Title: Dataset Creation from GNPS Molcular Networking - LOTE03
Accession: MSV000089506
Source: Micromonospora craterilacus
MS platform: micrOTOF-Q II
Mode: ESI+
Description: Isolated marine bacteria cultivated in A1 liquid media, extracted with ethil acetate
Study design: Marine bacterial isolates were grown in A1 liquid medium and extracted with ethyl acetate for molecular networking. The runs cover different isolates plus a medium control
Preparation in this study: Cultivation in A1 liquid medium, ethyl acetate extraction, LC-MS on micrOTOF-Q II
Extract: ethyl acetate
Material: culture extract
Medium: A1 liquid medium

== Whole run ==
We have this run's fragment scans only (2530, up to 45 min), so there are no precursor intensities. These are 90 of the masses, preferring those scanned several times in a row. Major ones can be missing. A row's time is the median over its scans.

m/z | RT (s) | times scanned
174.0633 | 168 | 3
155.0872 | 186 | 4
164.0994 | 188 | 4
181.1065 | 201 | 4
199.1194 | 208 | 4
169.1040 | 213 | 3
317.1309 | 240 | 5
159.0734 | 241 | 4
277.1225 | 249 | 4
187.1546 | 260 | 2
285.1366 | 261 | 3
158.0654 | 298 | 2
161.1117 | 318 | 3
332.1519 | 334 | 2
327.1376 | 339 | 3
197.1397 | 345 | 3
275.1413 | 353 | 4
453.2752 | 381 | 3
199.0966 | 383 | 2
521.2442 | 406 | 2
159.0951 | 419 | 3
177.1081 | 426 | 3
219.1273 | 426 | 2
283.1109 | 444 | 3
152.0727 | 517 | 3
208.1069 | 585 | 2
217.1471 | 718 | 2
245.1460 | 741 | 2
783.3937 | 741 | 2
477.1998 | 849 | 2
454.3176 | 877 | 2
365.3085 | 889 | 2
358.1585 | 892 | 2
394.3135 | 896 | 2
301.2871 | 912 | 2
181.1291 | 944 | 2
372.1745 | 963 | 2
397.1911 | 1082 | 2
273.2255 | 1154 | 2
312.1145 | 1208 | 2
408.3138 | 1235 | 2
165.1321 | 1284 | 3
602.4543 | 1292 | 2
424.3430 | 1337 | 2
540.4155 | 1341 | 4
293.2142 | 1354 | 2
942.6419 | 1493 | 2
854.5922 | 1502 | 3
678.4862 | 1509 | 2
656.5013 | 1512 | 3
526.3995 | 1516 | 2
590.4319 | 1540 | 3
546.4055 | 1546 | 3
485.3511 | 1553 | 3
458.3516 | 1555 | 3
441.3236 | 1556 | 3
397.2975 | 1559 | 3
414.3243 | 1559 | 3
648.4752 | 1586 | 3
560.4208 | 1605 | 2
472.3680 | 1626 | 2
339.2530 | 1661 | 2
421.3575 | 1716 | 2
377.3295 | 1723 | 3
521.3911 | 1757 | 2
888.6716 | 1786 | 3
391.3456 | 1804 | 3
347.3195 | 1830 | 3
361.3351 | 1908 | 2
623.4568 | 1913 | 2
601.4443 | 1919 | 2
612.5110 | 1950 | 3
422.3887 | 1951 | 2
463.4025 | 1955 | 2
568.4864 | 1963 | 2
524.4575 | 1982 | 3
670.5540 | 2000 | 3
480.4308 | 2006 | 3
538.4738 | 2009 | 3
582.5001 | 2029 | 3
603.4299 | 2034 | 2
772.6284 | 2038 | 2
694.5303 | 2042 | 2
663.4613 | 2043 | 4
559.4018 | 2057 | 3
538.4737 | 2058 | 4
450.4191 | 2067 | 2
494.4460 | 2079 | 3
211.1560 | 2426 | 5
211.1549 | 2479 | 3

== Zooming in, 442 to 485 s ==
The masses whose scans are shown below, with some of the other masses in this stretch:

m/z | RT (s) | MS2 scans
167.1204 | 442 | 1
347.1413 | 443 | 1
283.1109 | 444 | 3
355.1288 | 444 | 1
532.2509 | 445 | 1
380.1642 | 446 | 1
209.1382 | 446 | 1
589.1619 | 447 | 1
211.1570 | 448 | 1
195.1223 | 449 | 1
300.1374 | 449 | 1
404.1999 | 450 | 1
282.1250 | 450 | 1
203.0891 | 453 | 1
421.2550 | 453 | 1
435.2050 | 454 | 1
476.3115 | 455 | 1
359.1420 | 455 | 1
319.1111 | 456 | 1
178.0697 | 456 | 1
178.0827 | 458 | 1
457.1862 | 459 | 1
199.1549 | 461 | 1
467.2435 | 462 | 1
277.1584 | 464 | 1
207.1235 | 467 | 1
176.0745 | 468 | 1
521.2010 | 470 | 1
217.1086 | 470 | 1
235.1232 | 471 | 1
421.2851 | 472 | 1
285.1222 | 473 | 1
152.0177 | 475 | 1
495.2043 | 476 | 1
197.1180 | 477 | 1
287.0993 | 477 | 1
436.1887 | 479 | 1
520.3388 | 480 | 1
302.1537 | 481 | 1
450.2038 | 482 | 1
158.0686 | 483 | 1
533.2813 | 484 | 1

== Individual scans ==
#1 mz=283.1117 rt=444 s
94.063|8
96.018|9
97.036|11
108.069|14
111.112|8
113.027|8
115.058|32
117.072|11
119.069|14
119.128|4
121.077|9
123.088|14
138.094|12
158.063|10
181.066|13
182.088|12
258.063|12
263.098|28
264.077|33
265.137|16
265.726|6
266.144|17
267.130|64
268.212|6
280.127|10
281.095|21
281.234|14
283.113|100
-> Fragments with one fitting formula: 119.128 C4H15N4+, 119.069 C5H11O3+, 96.018 C3H2N3O+.

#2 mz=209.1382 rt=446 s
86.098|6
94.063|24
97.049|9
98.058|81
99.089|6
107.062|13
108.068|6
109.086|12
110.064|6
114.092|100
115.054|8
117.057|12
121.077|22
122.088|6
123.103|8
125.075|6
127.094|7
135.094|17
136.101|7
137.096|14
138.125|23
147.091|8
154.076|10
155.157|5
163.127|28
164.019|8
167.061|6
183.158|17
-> Fragments with one fitting formula: 97.049 C3H5N4+, 86.098 C5H12N+.

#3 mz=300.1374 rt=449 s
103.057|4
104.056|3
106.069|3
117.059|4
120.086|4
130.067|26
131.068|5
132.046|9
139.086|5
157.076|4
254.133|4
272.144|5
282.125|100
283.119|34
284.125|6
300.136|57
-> C16H18N3O3+; most likely C16H17N3O3 as [M+H]+. No structure assigned.
Peaks: m/z 130.067 C9H8N+ (C7H10N2O3 lost) | m/z 132.046 C8H6NO+ (C8H12N2O2 lost) | m/z 139.086 C7H11N2O+ (C9H7NO2 lost) | m/z 282.125 C16H16N3O2+ (H2O lost) | m/z 300.136 C16H18N3O3+ (precursor)
Candidates for C16H17N3O3 [M+H]+, with the chance of each: O=C1C2CC3(O)c4ccccc4NC3N2C(=O)C2CCCN12 0.48 | none of these 0.52

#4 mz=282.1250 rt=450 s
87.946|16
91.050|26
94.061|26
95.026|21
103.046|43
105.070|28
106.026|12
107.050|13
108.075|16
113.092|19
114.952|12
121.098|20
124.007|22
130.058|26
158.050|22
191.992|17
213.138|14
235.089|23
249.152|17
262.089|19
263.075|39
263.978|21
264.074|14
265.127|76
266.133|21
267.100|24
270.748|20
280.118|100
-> The ion is C16H16N3O2+. This ion alone may not settle the call.

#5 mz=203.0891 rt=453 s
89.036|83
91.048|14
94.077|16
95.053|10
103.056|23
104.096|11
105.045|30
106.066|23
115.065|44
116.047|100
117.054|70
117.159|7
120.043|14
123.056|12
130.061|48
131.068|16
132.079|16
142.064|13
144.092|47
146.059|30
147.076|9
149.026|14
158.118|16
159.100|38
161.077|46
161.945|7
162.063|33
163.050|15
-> Neutral losses: C2H2O to 161.077, CO2 to 159.100. Fragments with one fitting formula: 117.054 C5H9O3+.

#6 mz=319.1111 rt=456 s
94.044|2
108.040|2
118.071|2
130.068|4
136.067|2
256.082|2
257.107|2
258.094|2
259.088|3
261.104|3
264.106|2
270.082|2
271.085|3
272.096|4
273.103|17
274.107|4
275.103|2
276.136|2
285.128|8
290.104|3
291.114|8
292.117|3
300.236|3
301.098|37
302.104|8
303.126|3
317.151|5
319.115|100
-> Ranked ion formulas (unconfirmed): C16H16FN2O4+, score 0.78. The first would be C16H15FN2O4 as [M+H]+. If C16H16FN2O4+: fragment formulas: 301.098 C16H14FN2O3+, 291.114 C15H16FN2O3+, 275.103 C14H15N2O4+, 273.103 C15H14FN2O2+, 264.106 C14H15FNO3+, 261.104 C14H14FN2O2+, 259.088 C14H12FN2O2+, 258.094 C15H13FNO2+, 257.107 C15H14FN2O+. Neutral losses: H2O to 301.098, CO to 291.114, CH2O2 to 273.103.

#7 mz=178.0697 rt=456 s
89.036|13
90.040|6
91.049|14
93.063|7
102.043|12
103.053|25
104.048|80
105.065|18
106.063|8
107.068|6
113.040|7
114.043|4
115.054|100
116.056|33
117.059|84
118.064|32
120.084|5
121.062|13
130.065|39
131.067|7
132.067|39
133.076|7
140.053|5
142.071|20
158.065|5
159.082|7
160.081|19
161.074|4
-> Ranked ion formulas (unconfirmed): C10H12NS+, score 0.92. The first would be C10H11NS as [M+H]+. If C10H12NS+: peaks explained: 140.053 C7H10NS+, 130.065 C9H8N+, 115.054 C9H7+, 104.048 C7H6N+, 103.053 C8H7+. Neutral losses: CH4S to 130.065.

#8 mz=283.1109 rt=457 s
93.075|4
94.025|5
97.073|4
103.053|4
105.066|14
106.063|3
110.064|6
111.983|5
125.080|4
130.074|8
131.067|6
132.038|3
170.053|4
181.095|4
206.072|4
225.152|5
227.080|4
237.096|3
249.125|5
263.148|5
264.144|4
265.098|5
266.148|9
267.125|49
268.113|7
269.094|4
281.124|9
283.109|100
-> Ion formula probably C16H15N2O3+. This scan alone may not settle the call.

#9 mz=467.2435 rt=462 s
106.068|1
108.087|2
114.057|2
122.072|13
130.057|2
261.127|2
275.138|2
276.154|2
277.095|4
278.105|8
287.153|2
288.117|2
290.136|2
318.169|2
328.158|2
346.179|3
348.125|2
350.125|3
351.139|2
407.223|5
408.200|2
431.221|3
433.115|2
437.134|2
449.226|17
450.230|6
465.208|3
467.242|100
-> Neutral losses: 2 H2O to 431.221, C2H4O2 to 407.223. Fragments with one fitting formula: 114.057 C5H8NO2+.

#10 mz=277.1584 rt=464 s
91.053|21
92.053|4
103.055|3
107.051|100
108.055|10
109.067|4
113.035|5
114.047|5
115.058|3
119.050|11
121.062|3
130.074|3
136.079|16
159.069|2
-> Likely Cyclo(Tyr-Leu), CC(C)CC1NC(=O)C(Cc2ccc(O)cc2)NC1=O or a close isomer (C15H20N2O3, [M+H]+).
Peaks: m/z 91.053 C7H7+ (C8H14N2O3 lost) | m/z 107.051 C7H7O+ (C8H14N2O2 lost) | m/z 113.035 C4H5N2O2+ (C11H16O lost) | m/z 119.050 C8H7O+ (C7H14N2O2 lost)

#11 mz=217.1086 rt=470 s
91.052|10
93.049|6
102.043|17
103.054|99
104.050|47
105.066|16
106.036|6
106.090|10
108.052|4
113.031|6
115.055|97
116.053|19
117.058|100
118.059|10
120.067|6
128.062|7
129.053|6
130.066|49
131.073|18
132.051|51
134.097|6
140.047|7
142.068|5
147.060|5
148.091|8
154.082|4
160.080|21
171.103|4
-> Ranked ion formulas (unconfirmed): C11H13N4O+, score 0.61. The first would be C11H12N4O as [M+H]+. If C11H13N4O+: fragments: 134.097 C9H12N+, 130.066 C9H8N+, 115.055 C9H7+, 104.050 C7H6N+, 103.054 C8H7+, 91.052 C7H7+.

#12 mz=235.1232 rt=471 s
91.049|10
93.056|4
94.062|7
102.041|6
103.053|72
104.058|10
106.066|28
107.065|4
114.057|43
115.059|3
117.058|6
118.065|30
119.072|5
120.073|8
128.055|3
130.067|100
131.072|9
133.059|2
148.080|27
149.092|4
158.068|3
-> Ion formula probably C16H15N2+.
Peaks: m/z 103.053 C8H7+ (C8H8N2 lost) | m/z 106.066 C7H8N+ (C9H7N lost) | m/z 118.065 C8H8N+ (C8H7N lost) | m/z 130.067 C9H8N+ (C7H7N lost)

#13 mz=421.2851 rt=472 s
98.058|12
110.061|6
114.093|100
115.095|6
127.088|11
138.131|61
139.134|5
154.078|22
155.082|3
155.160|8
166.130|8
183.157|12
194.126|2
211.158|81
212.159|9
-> Ion formula probably C22H37N4O4+.
Peaks: m/z 110.061 C6H8NO+ | m/z 114.093 C6H12NO+ | m/z 127.088 C6H11N2O+

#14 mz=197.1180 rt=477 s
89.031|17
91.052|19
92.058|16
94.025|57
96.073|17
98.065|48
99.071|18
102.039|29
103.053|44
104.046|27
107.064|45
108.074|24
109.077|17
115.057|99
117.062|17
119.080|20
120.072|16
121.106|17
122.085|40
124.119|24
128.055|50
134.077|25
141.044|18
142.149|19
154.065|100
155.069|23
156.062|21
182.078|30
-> Ion formula probably C11H17O3+. Some main peaks are unassigned, so the spectrum may be mixed.

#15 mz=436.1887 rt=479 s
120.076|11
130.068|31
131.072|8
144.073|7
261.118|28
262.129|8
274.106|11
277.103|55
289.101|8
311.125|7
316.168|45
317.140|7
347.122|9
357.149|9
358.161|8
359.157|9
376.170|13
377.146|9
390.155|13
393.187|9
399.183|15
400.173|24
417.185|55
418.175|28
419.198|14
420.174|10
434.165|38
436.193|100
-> Ranked ion formulas (unconfirmed): C22H25F3N3O3+, score 0.22. Neutral losses: H2O to 418.175, C2H4O2 to 376.170.

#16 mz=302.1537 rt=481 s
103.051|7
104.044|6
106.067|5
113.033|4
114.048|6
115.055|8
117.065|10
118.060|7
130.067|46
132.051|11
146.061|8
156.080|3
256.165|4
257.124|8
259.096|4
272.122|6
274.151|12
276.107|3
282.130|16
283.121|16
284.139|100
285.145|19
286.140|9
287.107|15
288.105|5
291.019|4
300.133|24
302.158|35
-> Ion formula probably C16H20N3O3+. This scan alone may not settle the call.
Peaks: m/z 103.051 C3H7N2O2+ (C13H13NO lost) | m/z 115.055 C9H7+ (C7H13N3O3 lost) | m/z 117.065 C4H9N2O2+ (C12H11NO lost) | m/z 118.060 C3H8N3O2+ (C13H12O lost) | m/z 130.067 C9H8N+ (C7H12N2O3 lost) | m/z 146.061 C9H8NO+ (C7H12N2O2 lost) | m/z 284.139 C16H18N3O2+ (H2O lost)

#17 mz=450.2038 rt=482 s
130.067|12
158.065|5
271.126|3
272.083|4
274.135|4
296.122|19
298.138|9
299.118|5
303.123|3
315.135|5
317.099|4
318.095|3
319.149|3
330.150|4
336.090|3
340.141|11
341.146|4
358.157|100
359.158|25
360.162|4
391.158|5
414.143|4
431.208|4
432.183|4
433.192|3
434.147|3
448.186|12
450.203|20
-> Ranked ion formulas (unconfirmed): C25H28N3O5+, score 0.11.

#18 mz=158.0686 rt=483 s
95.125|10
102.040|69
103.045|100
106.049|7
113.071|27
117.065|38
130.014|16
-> Fragments with one fitting formula: 117.065 C4H9N2O2+.

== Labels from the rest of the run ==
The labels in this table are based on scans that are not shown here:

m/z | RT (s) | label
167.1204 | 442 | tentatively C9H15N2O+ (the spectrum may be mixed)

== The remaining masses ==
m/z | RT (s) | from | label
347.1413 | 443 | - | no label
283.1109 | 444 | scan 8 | tentatively C16H15N2O3+
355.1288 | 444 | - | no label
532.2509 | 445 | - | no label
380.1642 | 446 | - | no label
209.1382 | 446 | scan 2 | no label
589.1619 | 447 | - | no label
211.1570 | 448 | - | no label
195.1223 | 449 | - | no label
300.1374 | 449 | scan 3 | probably C16H17N3O3 [M+H]+
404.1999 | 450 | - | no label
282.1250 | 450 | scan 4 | probably C16H16N3O2+
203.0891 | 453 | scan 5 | no label
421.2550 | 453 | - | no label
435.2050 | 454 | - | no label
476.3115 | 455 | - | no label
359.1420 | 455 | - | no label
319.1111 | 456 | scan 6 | no label
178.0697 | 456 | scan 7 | no label
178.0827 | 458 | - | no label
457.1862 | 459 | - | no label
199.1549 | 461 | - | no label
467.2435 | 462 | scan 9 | no label
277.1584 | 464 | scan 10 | likely Cyclo(Tyr-Leu) or an isomer, C15H20N2O3 [M+H]+
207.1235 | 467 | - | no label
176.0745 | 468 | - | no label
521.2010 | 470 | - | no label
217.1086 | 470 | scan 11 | no label
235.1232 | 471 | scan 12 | tentatively C16H15N2+
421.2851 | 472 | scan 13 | tentatively C22H37N4O4+
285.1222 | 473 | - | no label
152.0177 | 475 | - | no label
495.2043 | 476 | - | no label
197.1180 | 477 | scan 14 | tentatively C11H17O3+ (the spectrum may be mixed)
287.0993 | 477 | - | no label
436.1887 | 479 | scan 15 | no label
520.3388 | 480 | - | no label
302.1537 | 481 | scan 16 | tentatively C16H20N3O3+
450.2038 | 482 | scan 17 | no label
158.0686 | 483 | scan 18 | no label
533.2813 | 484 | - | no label